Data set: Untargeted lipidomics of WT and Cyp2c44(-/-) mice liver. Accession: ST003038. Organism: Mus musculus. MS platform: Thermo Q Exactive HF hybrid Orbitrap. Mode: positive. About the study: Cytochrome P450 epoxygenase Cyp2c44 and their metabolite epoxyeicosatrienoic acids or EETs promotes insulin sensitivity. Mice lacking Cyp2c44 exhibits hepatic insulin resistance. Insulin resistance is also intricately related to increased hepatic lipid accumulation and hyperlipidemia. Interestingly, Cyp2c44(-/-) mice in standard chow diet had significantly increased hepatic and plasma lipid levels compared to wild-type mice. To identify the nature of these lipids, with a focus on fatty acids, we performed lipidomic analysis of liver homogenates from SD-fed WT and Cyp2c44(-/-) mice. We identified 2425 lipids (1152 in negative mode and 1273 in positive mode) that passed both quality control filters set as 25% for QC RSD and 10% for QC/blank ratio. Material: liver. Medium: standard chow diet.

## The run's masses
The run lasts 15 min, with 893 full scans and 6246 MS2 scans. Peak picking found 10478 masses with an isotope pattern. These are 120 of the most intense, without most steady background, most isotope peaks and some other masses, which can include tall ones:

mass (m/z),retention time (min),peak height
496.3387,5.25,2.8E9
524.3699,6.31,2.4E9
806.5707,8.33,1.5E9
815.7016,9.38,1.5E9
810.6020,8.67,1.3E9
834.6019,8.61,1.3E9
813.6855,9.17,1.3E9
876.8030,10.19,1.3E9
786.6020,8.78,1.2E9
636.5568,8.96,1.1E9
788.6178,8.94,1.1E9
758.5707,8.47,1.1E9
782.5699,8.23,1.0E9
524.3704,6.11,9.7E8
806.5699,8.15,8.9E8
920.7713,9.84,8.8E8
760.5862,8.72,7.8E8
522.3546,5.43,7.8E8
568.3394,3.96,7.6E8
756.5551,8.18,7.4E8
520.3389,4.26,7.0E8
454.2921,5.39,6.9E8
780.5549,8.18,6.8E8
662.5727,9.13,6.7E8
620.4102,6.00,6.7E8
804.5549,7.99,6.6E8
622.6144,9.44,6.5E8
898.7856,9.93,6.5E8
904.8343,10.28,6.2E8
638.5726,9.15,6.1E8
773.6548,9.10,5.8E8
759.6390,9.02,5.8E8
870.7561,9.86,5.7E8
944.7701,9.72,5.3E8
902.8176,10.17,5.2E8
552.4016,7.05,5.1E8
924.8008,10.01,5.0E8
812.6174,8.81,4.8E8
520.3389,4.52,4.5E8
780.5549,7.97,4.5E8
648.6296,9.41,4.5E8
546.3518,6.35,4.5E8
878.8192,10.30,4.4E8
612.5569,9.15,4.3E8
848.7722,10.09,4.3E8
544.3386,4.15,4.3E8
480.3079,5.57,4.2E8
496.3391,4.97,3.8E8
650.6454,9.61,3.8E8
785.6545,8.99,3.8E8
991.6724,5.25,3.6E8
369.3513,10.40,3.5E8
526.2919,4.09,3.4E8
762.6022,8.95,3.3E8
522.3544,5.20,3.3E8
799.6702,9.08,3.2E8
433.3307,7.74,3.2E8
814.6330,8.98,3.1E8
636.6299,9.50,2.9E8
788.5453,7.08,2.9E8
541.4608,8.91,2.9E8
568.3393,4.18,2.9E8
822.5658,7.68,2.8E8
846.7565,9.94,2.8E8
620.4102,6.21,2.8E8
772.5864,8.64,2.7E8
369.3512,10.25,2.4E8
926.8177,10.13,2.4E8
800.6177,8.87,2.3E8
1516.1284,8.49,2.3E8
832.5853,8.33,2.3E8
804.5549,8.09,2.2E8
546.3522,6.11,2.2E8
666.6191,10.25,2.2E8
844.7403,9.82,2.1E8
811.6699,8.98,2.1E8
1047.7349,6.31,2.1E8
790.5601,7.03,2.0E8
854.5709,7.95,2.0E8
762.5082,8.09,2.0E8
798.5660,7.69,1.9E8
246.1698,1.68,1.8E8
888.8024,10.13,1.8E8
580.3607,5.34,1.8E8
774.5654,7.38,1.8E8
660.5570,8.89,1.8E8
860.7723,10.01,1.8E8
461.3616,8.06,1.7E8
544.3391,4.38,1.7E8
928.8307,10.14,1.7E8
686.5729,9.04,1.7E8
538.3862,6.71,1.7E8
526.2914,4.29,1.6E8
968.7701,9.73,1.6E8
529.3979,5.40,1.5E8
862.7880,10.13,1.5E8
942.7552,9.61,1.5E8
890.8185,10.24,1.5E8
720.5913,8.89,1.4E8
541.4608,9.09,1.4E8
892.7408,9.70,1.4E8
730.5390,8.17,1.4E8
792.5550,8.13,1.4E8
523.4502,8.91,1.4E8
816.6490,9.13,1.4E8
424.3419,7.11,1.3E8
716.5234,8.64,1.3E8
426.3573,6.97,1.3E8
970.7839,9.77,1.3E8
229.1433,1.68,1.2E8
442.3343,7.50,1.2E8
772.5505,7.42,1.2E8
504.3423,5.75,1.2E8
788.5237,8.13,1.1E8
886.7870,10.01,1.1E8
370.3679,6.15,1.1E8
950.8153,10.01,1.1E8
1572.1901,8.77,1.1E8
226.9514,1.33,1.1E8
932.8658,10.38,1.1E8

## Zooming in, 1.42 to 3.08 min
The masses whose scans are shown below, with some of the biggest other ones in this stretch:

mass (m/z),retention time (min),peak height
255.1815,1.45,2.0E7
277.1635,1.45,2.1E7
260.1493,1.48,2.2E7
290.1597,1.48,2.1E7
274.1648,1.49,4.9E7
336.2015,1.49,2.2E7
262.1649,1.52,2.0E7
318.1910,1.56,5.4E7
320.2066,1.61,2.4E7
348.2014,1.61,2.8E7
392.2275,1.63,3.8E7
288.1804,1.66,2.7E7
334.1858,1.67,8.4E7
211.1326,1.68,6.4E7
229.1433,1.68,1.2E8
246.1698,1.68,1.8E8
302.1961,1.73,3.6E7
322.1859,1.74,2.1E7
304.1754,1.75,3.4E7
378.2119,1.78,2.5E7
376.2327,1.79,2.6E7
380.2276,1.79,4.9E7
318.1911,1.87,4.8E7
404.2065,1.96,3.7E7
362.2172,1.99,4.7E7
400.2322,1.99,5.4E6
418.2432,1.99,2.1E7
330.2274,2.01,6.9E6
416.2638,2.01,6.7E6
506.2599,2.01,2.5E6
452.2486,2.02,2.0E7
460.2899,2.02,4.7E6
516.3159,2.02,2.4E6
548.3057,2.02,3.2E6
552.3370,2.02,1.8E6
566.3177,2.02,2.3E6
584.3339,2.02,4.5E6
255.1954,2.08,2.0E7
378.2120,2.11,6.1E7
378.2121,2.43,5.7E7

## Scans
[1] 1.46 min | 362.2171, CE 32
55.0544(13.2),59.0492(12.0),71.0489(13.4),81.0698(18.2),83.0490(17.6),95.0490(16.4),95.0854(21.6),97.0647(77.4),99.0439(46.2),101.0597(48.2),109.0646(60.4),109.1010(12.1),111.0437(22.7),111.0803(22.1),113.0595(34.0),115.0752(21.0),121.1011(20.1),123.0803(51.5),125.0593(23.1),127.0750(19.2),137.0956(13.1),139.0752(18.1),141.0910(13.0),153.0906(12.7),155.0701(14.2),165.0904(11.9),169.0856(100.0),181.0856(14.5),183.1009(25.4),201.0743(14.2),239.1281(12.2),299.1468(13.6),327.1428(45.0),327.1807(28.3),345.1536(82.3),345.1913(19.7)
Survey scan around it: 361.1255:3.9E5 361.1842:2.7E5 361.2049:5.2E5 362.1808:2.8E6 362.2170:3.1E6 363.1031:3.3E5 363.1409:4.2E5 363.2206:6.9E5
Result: Peaks explained: 169.0856 C9H13O3+, 109.0646 C7H9O+, 97.0647 C6H9O+. Ion C17H32NO7+, likely [M+NH4]+ of C17H28O7; structure open. The spectrum may be mixed.

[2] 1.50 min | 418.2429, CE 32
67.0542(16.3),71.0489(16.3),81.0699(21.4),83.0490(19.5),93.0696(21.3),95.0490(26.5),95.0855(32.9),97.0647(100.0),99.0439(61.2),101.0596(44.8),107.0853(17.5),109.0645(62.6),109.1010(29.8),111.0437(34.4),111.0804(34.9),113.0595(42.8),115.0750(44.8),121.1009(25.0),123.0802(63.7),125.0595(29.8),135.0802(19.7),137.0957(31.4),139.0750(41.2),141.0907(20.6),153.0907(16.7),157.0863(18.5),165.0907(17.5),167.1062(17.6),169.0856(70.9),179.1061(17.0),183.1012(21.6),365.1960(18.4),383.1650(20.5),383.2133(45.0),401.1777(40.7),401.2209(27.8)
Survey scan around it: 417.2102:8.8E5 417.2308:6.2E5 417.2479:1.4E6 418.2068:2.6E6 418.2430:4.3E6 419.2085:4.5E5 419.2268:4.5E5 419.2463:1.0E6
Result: Fragments: 169.0856 C9H13O3+, 97.0647 C6H9O+. Ion formula probably C20H36NO8+.

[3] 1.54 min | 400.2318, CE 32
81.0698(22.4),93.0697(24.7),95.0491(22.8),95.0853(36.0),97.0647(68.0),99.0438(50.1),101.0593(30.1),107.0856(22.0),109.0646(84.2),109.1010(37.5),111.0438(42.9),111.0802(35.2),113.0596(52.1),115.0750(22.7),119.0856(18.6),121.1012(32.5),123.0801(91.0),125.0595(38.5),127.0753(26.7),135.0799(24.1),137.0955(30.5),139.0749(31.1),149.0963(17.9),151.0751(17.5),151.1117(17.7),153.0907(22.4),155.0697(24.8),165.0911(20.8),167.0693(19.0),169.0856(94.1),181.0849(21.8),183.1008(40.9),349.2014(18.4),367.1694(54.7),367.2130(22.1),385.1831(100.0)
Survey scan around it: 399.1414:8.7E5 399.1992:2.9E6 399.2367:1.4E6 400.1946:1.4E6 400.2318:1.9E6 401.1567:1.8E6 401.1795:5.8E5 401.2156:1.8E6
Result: Ion formula probably C20H34NO7+. This ion alone may not settle the call.

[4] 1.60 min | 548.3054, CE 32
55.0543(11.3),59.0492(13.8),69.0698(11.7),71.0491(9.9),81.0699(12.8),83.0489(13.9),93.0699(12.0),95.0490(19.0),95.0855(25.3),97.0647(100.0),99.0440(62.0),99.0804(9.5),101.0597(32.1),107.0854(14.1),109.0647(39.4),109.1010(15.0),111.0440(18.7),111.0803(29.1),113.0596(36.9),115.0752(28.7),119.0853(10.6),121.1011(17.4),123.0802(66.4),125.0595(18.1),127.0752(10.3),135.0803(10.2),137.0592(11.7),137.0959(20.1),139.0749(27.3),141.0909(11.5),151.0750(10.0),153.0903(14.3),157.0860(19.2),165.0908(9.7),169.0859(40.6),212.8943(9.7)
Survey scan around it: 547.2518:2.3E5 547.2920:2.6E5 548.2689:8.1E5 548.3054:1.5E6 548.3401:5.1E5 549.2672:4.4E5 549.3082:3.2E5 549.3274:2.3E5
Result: Tentative formulas, best first: C26H46NO11+, score 0.34. Small ions: 109.1010 C8H13+, 107.0854 C8H11+, 95.0855 C7H11+, 81.0699 C6H9+, 59.0492 C3H7O+.

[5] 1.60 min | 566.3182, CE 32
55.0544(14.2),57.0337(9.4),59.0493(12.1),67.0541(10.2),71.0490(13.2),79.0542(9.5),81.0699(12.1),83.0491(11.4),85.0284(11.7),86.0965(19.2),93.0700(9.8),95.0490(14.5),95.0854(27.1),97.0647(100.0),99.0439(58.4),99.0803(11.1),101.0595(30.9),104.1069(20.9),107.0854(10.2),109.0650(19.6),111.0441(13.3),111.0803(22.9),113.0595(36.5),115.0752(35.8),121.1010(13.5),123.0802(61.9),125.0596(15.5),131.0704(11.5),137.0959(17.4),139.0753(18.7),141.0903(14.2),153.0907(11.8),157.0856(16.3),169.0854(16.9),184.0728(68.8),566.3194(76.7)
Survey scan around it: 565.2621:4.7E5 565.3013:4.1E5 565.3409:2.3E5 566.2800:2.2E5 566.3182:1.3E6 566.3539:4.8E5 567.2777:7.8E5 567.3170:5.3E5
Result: Ion formula probably C28H50NNaO7P+. The call may need more than this one scan.

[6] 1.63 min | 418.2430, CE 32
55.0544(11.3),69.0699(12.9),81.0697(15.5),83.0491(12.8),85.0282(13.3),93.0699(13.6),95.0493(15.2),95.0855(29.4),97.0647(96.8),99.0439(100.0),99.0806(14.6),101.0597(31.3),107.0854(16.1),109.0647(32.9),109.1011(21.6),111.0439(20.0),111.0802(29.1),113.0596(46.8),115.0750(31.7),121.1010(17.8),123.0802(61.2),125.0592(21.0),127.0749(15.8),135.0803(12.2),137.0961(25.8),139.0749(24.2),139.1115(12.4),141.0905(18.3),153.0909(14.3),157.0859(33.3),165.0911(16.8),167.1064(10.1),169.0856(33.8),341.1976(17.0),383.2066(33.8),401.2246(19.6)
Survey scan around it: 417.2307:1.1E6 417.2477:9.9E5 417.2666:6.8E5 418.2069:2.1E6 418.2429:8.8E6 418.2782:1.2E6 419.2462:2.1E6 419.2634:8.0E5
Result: Peaks explained: 113.0596 C6H9O2+, 99.0439 C5H7O2+, 97.0647 C6H9O+. Ion formula probably C20H36NO8+.

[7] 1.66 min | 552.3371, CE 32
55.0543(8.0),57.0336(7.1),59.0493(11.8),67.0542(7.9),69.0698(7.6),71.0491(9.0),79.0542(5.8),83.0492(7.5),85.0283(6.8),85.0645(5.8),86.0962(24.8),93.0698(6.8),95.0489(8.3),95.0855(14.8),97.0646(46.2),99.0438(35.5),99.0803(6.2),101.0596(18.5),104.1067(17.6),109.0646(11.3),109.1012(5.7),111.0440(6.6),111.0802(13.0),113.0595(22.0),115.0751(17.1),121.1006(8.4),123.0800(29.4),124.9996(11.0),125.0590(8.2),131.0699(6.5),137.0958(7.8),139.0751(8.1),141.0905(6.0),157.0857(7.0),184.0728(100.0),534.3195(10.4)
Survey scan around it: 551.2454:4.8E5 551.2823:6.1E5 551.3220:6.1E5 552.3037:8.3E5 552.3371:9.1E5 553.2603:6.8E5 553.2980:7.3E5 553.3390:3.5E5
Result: Tentative formulas, best first: C30H50NO6S+, score 0.10. Small ions: 104.1067 C5H14NO+, 95.0855 C7H11+, 86.0962 C5H12N+, 59.0493 C3H7O+, 55.0543 C4H7+. Often a marker: 104.1067 (choline); isomers are possible.

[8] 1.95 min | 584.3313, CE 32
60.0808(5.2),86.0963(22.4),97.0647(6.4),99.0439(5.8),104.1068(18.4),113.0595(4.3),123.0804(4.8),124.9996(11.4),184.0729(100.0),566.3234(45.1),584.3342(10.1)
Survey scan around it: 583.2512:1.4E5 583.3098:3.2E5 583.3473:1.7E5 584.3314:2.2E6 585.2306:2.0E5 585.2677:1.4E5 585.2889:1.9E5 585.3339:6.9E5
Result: Fragments: 566.3234 C30H49NO7P+, 184.0729 C5H15NO4P+, 104.1068 C5H14NO+, 86.0963 C5H12N+. A weak lead: LPC 22:6;O, C30H50NO8P, [M+H]+.

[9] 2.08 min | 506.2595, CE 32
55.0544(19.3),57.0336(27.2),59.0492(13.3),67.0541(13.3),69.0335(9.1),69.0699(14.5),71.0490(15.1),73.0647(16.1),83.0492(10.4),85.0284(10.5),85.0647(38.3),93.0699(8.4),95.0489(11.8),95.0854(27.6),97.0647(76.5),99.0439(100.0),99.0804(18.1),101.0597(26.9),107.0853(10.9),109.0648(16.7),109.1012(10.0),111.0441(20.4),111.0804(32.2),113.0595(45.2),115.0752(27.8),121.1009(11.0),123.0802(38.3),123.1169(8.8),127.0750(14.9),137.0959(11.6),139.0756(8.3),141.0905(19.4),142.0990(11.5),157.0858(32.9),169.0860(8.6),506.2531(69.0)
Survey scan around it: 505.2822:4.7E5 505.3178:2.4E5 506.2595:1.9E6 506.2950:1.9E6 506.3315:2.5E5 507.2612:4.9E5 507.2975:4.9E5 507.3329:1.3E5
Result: Tentative formulas, best first: C23H40NO11+, score 0.51; C27H40NO6S+, score 0.09. Assuming C23H40NO11+: assigned product ions: 157.0858 C8H13O3+, 113.0595 C6H9O2+, 111.0804 C7H11O+, 99.0439 C5H7O2+, 97.0647 C6H9O+, 85.0647 C5H9O+. The spectrum may be mixed.

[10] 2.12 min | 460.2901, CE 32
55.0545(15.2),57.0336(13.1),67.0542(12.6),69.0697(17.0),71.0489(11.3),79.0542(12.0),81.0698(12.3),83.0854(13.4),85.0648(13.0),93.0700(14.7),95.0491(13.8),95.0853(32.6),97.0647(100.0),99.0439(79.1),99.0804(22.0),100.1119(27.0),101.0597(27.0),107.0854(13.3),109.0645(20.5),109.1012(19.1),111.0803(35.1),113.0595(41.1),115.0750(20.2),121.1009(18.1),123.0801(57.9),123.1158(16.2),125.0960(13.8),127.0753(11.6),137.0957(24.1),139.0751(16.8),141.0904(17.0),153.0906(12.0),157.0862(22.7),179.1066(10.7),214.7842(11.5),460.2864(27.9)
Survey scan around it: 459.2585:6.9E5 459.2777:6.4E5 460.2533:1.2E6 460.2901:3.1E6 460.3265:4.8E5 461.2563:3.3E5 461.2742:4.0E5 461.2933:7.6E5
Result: Assigned product ions: 113.0595 C6H9O2+, 99.0439 C5H7O2+, 97.0647 C6H9O+. Ion formula probably C23H42NO8+.

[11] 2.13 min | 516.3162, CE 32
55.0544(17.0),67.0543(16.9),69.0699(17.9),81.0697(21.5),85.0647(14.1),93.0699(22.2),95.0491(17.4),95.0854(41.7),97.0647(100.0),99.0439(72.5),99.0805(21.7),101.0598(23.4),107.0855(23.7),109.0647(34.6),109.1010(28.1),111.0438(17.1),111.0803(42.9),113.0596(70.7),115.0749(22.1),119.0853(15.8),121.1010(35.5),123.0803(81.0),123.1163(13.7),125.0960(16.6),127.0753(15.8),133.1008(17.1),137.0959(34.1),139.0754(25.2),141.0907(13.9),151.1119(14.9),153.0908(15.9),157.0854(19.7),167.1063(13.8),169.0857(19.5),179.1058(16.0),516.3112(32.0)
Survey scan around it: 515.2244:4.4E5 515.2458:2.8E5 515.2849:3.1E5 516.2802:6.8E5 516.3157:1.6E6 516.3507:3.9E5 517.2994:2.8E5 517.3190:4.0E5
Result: Assigned ions: 113.0596 C6H9O2+, 111.0803 C7H11O+, 109.0647 C7H9O+, 99.0439 C5H7O2+, 97.0647 C6H9O+, 95.0854 C7H11+. Ion formula probably C26H46NO9+.
Candidates for C26H42O9 [M+NH4]+, with the chance of each: Pseudomonic acid D, CC(=CC(=O)OCCCCC=CCCC(=O)O)CC1OCC(CC2OC2C(C)C(C)O)C(O)C1O, p=0.38; not listed, p=0.62

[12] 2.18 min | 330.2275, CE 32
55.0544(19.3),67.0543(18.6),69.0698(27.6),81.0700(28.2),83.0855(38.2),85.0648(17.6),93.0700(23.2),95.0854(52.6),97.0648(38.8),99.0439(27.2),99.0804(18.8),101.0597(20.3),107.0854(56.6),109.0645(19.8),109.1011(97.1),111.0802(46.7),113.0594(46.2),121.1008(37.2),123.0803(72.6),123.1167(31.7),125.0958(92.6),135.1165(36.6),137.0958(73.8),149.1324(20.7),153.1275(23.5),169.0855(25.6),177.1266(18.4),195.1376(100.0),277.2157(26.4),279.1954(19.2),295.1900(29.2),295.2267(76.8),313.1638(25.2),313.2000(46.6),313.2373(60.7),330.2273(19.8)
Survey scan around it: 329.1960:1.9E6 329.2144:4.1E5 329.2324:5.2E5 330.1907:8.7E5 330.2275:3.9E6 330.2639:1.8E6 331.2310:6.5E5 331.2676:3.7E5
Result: Assigned ions: 195.1376 C12H19O2+, 137.0958 C9H13O+, 125.0958 C8H13O+, 109.1011 C8H13+. Ion C17H32NO5+, likely [M+NH4]+ of C17H28O5; structure open.

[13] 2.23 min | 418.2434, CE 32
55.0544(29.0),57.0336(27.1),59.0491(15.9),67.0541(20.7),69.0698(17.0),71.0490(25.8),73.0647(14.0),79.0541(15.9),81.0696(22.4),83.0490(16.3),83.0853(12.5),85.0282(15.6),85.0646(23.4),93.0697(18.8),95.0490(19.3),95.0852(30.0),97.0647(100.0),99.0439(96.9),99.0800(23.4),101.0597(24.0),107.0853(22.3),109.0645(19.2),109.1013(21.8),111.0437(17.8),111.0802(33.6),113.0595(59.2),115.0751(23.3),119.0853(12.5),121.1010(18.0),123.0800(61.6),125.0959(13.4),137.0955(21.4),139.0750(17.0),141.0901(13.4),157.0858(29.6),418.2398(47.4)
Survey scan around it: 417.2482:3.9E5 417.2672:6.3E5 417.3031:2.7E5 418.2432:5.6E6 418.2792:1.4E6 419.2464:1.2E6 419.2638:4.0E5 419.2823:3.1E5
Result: Peaks explained: 113.0595 C6H9O2+, 99.0439 C5H7O2+, 97.0647 C6H9O+. Ion formula probably C20H36NO8+.

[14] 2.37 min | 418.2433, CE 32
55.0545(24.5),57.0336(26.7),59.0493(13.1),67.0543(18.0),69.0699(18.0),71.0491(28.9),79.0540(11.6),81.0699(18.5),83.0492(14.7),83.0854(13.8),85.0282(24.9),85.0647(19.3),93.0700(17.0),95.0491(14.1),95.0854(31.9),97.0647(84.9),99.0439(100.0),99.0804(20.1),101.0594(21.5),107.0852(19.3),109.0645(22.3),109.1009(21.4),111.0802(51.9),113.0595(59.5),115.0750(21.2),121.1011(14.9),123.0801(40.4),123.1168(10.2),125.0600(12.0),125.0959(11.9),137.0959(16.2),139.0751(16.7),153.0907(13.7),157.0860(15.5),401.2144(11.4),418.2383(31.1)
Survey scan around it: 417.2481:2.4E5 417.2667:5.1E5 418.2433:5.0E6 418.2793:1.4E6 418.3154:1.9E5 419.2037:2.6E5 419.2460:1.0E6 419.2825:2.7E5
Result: Peaks explained: 113.0595 C6H9O2+, 111.0802 C7H11O+, 99.0439 C5H7O2+, 97.0647 C6H9O+. Ion formula probably C20H36NO8+.

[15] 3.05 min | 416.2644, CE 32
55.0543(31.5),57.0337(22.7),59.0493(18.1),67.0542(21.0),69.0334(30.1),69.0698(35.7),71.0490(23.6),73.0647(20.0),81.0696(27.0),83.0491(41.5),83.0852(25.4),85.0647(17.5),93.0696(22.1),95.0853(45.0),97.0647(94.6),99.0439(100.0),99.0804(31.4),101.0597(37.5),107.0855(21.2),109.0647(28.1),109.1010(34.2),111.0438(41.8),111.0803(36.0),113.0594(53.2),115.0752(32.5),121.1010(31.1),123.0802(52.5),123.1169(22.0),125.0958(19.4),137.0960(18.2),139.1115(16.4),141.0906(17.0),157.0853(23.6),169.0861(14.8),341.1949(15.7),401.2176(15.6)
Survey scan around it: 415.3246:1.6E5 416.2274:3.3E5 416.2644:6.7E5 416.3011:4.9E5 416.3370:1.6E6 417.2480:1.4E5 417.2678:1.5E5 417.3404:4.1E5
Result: Assigned product ions: 113.0594 C6H9O2+, 99.0439 C5H7O2+, 97.0647 C6H9O+, 95.0853 C7H11+. Ion C21H38NO7+, likely [M+NH4]+ of C21H34O7; structure open. The spectrum may be mixed.

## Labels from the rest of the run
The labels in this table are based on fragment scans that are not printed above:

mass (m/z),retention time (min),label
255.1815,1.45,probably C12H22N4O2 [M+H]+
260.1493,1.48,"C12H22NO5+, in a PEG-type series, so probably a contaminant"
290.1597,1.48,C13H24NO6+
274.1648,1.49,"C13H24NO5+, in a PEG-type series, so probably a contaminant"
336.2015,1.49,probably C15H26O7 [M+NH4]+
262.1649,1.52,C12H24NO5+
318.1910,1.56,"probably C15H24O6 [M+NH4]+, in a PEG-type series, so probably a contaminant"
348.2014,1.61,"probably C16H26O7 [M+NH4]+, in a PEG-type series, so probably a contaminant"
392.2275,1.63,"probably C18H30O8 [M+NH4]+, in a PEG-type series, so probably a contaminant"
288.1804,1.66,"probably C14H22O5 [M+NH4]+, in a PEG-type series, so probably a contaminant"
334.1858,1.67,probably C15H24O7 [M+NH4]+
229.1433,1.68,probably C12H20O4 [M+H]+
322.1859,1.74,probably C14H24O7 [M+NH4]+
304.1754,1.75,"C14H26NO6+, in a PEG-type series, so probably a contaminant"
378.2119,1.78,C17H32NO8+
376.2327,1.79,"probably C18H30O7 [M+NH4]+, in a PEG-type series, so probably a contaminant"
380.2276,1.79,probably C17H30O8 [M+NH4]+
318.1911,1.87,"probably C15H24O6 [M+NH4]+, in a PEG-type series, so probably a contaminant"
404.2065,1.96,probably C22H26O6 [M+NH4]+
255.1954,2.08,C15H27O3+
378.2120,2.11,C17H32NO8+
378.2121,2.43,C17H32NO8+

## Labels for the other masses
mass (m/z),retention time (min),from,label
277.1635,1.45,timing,probably [M+Na]+ of the molecule that gives 255.1815 (C12H22N4O2)
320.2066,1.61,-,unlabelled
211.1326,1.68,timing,probably [M+H-H2O]+ of the molecule that gives 229.1433 (C12H20O4)
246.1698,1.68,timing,probably [M+NH4]+ of the molecule that gives 229.1433 (C12H20O4)
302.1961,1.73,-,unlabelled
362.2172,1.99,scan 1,"probably C17H28O7 [M+NH4]+ (the spectrum may be mixed), in a PEG-type series, so probably a contaminant"
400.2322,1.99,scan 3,tentatively C20H34NO7+
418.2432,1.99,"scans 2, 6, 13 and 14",tentatively C20H36NO8+
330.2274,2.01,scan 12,probably C17H28O5 [M+NH4]+
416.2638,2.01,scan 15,probably C21H34O7 [M+NH4]+ (the spectrum may be mixed)
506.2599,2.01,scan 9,unlabelled
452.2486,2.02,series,"likely an ethoxylated polymer, one of a series 44.026 Da apart in neutral mass"
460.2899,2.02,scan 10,tentatively C23H42NO8+
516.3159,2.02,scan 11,tentatively C26H46NO9+
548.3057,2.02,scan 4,unlabelled
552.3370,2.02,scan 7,unlabelled
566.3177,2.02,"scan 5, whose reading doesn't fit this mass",unlabelled
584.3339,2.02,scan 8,"tentatively LPC 22:6;O, C30H50NO8P [M+H]+"

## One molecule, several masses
- At 1.45 min, 2 masses probably come from one molecule, C12H22N4O2: 255.1815 [M+H]+ and 277.1635 [M+Na]+.
- At 1.68 min, 3 masses probably come from one molecule, C12H20O4: 229.1433 [M+H]+, 246.1698 [M+NH4]+ and 211.1326 [M+H-H2O]+.